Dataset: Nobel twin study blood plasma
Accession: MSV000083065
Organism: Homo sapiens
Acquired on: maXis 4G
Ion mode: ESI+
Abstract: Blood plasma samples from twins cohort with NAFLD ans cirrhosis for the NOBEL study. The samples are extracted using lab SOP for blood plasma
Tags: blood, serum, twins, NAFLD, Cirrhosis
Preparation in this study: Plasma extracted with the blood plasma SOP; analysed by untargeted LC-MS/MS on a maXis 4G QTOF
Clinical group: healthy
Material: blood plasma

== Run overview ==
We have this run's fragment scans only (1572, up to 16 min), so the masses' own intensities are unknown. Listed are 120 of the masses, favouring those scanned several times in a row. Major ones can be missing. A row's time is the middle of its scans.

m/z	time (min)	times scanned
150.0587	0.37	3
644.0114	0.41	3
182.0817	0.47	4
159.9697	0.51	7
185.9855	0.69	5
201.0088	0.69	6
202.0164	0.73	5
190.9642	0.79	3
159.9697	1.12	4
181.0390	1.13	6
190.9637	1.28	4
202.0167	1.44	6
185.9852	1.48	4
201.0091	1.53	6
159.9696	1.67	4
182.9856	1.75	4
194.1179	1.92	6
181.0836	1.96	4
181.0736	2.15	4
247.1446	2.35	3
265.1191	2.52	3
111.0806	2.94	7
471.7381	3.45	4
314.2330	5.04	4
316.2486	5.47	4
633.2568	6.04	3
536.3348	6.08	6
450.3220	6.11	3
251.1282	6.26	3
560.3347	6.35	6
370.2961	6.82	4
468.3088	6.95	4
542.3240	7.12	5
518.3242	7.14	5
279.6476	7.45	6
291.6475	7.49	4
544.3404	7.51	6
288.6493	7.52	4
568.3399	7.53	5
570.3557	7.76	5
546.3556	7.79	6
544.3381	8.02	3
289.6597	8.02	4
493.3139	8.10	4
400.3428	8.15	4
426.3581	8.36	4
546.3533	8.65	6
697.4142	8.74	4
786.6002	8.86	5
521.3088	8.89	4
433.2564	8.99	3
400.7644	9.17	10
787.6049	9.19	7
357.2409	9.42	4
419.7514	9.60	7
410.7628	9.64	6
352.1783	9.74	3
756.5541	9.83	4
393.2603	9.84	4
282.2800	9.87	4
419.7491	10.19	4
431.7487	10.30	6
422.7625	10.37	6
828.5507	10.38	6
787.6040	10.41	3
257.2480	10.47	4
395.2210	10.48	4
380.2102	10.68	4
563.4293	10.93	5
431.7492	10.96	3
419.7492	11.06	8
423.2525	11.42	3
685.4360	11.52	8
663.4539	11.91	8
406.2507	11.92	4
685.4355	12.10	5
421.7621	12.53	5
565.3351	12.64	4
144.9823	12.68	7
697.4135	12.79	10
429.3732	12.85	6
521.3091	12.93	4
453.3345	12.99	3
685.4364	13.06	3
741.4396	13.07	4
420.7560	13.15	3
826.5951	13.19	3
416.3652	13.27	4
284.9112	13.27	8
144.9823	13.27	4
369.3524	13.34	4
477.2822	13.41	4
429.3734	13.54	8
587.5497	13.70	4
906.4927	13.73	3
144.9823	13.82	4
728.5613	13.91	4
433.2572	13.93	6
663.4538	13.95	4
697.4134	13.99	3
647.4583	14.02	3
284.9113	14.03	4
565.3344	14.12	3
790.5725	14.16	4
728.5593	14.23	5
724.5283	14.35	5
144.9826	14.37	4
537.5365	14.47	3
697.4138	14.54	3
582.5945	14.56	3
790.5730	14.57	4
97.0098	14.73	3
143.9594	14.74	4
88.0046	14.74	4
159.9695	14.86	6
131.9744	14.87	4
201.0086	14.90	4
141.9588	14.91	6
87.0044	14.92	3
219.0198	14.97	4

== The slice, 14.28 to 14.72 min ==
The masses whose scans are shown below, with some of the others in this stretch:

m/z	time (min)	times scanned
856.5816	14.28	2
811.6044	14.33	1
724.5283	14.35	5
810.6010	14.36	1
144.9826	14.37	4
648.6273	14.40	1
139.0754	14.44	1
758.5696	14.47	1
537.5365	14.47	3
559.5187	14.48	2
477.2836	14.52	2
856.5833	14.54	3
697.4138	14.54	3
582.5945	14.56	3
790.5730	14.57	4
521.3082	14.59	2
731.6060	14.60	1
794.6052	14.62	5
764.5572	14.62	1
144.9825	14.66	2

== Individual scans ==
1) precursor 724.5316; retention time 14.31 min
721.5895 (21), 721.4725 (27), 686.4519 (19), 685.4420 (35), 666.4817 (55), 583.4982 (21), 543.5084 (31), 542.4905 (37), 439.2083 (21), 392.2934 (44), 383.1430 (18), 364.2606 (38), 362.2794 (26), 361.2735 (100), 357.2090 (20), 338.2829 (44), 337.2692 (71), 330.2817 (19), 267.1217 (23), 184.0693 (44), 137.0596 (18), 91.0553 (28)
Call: Best ion formula, uncertain: C41H75NO7P+. This scan alone may not settle the call.

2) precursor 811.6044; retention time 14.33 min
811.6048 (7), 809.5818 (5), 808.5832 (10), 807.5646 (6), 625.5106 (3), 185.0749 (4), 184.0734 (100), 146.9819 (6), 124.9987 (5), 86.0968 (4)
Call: Lipid PC 38:4 (C46H84NO8P, [M+H]+); chains and positions are not fixed. The selected precursor is its M+1 isotope peak. Estimated probability 0.91.

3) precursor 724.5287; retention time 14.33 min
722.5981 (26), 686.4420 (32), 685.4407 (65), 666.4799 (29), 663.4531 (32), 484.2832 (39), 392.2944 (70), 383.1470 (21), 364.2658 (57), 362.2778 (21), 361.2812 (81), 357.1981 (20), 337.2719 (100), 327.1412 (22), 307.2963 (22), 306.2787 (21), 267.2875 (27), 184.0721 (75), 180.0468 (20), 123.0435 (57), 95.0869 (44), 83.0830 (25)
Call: Best ion formula, uncertain: C41H75NO7P+.

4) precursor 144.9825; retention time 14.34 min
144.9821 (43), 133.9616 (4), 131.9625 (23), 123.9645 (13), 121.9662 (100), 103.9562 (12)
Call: Likely inorganic or metal-containing ion. Estimated probability 0.80.

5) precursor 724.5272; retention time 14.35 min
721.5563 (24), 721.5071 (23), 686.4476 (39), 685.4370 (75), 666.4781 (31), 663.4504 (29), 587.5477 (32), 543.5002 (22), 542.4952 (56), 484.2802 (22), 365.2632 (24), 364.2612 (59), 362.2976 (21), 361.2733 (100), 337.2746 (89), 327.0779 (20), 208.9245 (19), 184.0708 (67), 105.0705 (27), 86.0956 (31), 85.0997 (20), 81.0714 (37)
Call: Best ion formula, uncertain: C41H75NO7P+.

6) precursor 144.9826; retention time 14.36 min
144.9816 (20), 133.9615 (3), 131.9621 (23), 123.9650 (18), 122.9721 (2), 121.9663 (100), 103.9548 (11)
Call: Likely inorganic or metal-containing ion. This scan alone may not settle the call. Estimated probability 0.74.

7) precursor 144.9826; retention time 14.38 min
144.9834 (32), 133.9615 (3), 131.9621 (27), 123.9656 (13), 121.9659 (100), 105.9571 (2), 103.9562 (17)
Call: Likely inorganic or metal-containing ion. Estimated probability 0.80.

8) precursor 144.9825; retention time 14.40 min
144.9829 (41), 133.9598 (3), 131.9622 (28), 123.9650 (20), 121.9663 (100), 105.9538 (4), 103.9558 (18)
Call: Likely inorganic or metal-containing ion. Estimated probability 0.80.

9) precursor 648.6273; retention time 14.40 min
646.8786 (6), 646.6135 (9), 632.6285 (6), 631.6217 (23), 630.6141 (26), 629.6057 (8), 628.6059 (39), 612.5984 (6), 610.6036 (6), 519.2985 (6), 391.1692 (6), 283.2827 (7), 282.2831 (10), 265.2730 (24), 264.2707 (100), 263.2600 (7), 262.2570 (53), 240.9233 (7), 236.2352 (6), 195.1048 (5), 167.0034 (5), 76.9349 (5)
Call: Composition C42H82NO3+; not identified further. This scan alone may not settle the call.

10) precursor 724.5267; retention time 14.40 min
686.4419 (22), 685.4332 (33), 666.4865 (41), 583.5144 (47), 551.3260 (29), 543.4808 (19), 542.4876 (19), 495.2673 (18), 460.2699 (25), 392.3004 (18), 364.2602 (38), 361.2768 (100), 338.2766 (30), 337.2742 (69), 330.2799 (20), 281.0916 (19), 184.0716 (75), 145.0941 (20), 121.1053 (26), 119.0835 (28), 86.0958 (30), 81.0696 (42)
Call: Best ion formula, uncertain: C41H75NO7P+.

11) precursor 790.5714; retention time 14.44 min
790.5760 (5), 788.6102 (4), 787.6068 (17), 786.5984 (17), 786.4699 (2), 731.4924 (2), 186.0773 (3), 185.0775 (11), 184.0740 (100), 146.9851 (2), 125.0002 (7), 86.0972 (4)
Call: Ion C46H81NO7P+, likely [M+H]+ of C46H80NO7P; structure open. Estimated probability 0.88.
Peak assignments:
  790.5760 precursor
  184.0740 C5H15NO4P+
  125.0002 C2H6O4P+

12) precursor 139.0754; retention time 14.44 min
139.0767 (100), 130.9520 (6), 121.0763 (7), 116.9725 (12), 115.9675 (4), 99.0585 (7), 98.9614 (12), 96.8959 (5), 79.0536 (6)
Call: Best ion formula, uncertain: C8H11O2+.

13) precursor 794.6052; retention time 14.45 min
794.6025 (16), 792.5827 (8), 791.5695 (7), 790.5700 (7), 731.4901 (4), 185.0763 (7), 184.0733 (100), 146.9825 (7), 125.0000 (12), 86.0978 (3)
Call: A weak lead: PC O-38:5, C46H84NO7P, [M+H]+. This scan alone may not settle the call. Estimated probability 0.69.
Peak assignments:
  794.6025 precursor
  184.0733 C5H15NO4P+
  125.0000 C2H6O4P+

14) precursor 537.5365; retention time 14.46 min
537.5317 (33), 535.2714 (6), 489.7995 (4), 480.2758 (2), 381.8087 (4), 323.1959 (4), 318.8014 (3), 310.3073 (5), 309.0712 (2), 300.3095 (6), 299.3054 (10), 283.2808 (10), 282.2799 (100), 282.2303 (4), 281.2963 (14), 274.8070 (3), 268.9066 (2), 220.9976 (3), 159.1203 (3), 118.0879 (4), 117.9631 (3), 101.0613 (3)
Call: Ion C34H69N2O2+, likely [M+H]+ of C34H68N2O2; structure open. This scan alone may not settle the call. Estimated probability 0.77.
Peak assignments:
  537.5317 precursor
  299.3054 C18H39N2O+
  282.2799 C18H36NO+
  281.2963 C18H37N2+
Ranked candidates for C34H68N2O2 [M+H]+:
  0.25 N-[2-(hexadecanoylamino)ethyl]hexadecanamide, CCCCCCCCCCCCCCCC(=O)NCCNC(=O)CCCCCCCCCCCCCCC
  0.04 2-hexyl-N-[2-(2-hexyldecanoylamino)ethyl]decanamide, CCCCCCCCC(CCCCCC)C(=O)NCCNC(=O)C(CCCCCC)CCCCCCCC
  0.71 something else

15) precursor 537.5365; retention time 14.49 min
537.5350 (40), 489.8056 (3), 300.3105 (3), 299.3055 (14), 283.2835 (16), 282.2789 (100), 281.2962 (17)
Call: [M+H]+ of C34H68N2O2; a weak lead is N-[2-(hexadecanoylamino)ethyl]hexadecanamide, CCCCCCCCCCCCCCCC(=O)NCCNC(=O)CCCCCCCCCCCCCCC or something close to it. Estimated probability 0.68. Class: Fatty Acyls.
Peak assignments:
  537.5350 precursor
  299.3055 C18H39N2O+
  282.2789 C18H36NO+
  281.2962 C18H37N2+

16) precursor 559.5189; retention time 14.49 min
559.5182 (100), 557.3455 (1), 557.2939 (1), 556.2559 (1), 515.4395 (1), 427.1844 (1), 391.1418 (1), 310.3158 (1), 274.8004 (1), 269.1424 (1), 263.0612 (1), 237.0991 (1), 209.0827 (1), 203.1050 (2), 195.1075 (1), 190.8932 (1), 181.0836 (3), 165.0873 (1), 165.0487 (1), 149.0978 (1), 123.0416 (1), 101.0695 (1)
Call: Elutes with scan 15, and together they fit one molecule, C34H68N2O2, as [M+H]+ there and [M+Na]+ here. That would make the ion C34H68N2NaO2+.

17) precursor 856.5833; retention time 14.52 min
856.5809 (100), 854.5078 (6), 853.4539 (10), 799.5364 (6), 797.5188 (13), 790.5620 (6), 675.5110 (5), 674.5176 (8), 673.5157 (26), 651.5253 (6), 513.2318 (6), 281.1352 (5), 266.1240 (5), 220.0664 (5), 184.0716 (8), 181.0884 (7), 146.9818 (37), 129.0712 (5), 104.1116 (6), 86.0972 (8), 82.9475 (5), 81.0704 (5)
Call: Ion C48H84NNaO8P+, likely [M+Na]+ of C48H84NO8P; structure open. Estimated probability 0.75. Class: Glycerophospholipids.
Peak assignments:
  856.5809 precursor
  281.1352 C13H22NaO5+
  181.0884 C13H11N+•
  146.9818 C2H5NaO4P+
  86.0972 C5H12N+
  81.0704 C6H9+

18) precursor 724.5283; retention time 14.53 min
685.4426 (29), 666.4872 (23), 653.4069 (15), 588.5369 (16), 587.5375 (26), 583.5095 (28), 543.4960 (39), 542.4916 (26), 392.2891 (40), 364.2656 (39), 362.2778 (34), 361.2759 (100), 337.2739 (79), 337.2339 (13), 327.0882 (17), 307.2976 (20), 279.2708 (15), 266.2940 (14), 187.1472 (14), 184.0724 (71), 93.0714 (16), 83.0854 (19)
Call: Best ion formula, uncertain: C41H75NO7P+. Estimated probability 0.82. Class: Glycerophospholipids.
Peak assignments:
  666.4872 C38H69NO6P+ (loss of C3H6O)
  588.5369 C38H70NO3+ (loss of C3H5O4P)
  587.5375 C39H71O3+ (loss of C2H4NO4P)
  583.5095 C39H67O3+ (loss of C2H8NO4P)
  364.2656 C25H34NO+
  361.2759 C23H37O3+
  337.2739 C21H37O3+
  187.1472 C14H19+
  184.0724 C5H15NO4P+
  83.0854 C6H11+

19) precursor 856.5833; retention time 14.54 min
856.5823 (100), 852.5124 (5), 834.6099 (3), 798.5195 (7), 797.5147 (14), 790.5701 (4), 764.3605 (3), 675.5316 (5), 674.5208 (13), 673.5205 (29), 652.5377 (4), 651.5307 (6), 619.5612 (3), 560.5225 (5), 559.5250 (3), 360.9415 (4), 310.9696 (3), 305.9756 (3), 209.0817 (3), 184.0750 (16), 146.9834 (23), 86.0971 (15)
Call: Likely the lipid PC 40:6 (C48H84NO8P, [M+Na]+). Estimated probability 0.75.
Peak assignments:
  856.5823 precursor
  798.5195 C45H76NaO8P+•
  797.5147 C45H75NaO8P+ (loss of C3H9N)
  652.5377 C37H76NNaO4P+
  209.0817 C11H13O4+
  184.0750 C12H10NO+
  146.9834 C4H4O4P+
  86.0971 C5H12N+

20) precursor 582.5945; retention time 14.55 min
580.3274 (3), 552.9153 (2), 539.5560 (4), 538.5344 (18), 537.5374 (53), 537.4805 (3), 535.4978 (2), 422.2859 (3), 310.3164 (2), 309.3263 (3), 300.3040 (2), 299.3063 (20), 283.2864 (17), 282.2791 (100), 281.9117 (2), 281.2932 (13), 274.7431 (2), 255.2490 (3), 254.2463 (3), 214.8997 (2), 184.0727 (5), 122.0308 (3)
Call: Likely N-[2-(hexadecanoylamino)ethyl]octadecanamide, CCCCCCCCCCCCCCCCCC(=O)NCCNC(=O)CCCCCCCCCCCCCCC or a close isomer (C36H72N2O2, [M+NH4]+). Estimated probability 0.72.
Peak assignments:
  538.5344 C33H68N3O2+ (loss of C3H8)
  537.5374 C34H69N2O2+ (loss of C2H7N)
  299.3063 C18H39N2O+
  282.2791 C18H36NO+

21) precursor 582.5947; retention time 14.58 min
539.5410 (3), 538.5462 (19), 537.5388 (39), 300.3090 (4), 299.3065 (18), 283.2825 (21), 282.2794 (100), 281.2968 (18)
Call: Likely N-[2-(hexadecanoylamino)ethyl]octadecanamide, CCCCCCCCCCCCCCCCCC(=O)NCCNC(=O)CCCCCCCCCCCCCCC or a close isomer (C36H72N2O2, [M+NH4]+). Estimated probability 0.71.
Peak assignments:
  537.5388 C34H69N2O2+ (loss of C2H7N)
  299.3065 C18H39N2O+
  282.2794 C18H36NO+
  281.2968 C18H37N2+

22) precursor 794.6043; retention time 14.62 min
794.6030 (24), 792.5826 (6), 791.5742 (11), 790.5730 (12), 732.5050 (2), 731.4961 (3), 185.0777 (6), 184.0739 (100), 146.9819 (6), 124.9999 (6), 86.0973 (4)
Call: Best ion formula, uncertain: C46H85NO7P+. Estimated probability 0.63. Class: Glycerophospholipids.
Peak assignments:
  794.6030 precursor
  184.0739 C5H15NO4P+
  124.9999 C2H6O4P+
  86.0973 C5H12N+

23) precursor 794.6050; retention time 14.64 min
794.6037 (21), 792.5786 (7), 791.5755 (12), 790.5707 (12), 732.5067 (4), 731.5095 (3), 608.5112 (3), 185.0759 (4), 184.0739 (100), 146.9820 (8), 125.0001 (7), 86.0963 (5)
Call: Best ion formula, uncertain: C46H85NO7P+. Estimated probability 0.63.
Peak assignments:
  794.6037 precursor
  184.0739 C5H15NO4P+
  125.0001 C2H6O4P+
  86.0963 C5H12N+

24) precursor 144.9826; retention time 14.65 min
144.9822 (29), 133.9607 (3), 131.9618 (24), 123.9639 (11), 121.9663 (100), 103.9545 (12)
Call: Likely inorganic or metal-containing ion. Estimated probability 0.80.

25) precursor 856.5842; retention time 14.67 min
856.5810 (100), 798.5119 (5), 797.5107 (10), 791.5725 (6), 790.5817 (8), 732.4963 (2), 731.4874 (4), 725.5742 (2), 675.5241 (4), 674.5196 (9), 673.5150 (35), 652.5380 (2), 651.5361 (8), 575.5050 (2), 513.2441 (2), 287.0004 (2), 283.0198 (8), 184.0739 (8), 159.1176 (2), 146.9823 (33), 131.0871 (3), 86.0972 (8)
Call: Ion C48H84NNaO8P+, likely [M+Na]+ of C48H84NO8P; structure open. Estimated probability 0.89. Class: Glycerophospholipids.
Peak assignments:
  856.5810 precursor
  797.5107 C45H75NaO8P+ (loss of C3H9N)
  159.1176 C12H15+
  146.9823 C2H5NaO4P+
  86.0972 C5H12N+

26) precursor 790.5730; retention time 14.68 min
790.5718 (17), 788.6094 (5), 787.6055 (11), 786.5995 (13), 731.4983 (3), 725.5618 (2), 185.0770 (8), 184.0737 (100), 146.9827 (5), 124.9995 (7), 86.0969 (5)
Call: Best ion formula, uncertain: C44H82NNaO7P+. Estimated probability 0.74. Class: Glycerophospholipids.
Peak assignments:
  790.5718 precursor
  146.9827 C2H5NaO4P+
  86.0969 C5H12N+

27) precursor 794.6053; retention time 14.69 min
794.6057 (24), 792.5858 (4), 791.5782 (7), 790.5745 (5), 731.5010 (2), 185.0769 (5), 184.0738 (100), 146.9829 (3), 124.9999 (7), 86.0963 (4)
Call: Best ion formula, uncertain: C46H85NO7P+. Estimated probability 0.63. Class: Glycerophospholipids.
Peak assignments:
  794.6057 precursor
  184.0738 C5H15NO4P+
  124.9999 C2H6O4P+
  86.0963 C5H12N+

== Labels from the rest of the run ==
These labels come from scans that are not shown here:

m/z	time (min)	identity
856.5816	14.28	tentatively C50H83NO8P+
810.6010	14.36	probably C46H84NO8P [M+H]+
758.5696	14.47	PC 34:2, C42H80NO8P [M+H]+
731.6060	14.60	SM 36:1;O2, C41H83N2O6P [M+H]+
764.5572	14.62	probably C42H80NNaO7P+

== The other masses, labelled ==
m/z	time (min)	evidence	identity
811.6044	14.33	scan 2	perhaps an isotope peak of C46H85NO8P+
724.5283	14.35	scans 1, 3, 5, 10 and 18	tentatively C41H75NO7P+
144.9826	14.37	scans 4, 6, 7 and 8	probably an inorganic or metal-containing ion
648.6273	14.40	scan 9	probably C42H82NO3+
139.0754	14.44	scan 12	tentatively C8H11O2+
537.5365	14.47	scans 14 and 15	tentatively N-[2-(hexadecanoylamino)ethyl]hexadecanamide or an isomer, C34H68N2O2 [M+H]+, usually a lab contaminant
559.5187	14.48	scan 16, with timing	probably [M+Na]+ of the molecule that gives 537.5365 (tentatively N-[2-(hexadecanoylamino)ethyl]hexadecanamide or an isomer), usually a lab contaminant
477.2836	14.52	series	probably an ethoxylated polymer, one of a series 44.026 Da apart in neutral mass
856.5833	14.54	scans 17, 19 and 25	likely PC 40:6, C48H84NO8P [M+Na]+
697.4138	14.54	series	probably an ethoxylated polymer, one of a series 44.026 Da apart in neutral mass
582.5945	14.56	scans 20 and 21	likely N-[2-(hexadecanoylamino)ethyl]octadecanamide or an isomer, C36H72N2O2 [M+NH4]+, usually a lab contaminant
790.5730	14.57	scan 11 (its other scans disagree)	probably C46H80NO7P [M+H]+
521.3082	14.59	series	probably an ethoxylated polymer, one of a series 44.026 Da apart in neutral mass
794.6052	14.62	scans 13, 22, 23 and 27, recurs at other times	tentatively PC O-38:5, C46H84NO7P [M+H]+ (perhaps background, or a peak's tail)
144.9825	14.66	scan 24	probably an inorganic or metal-containing ion

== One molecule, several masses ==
- At 14.47 min, 2 masses probably come from one molecule, tentatively N-[2-(hexadecanoylamino)ethyl]hexadecanamide or an isomer (C34H68N2O2), usually a lab contaminant: 537.5365 [M+H]+ and 559.5187 [M+Na]+.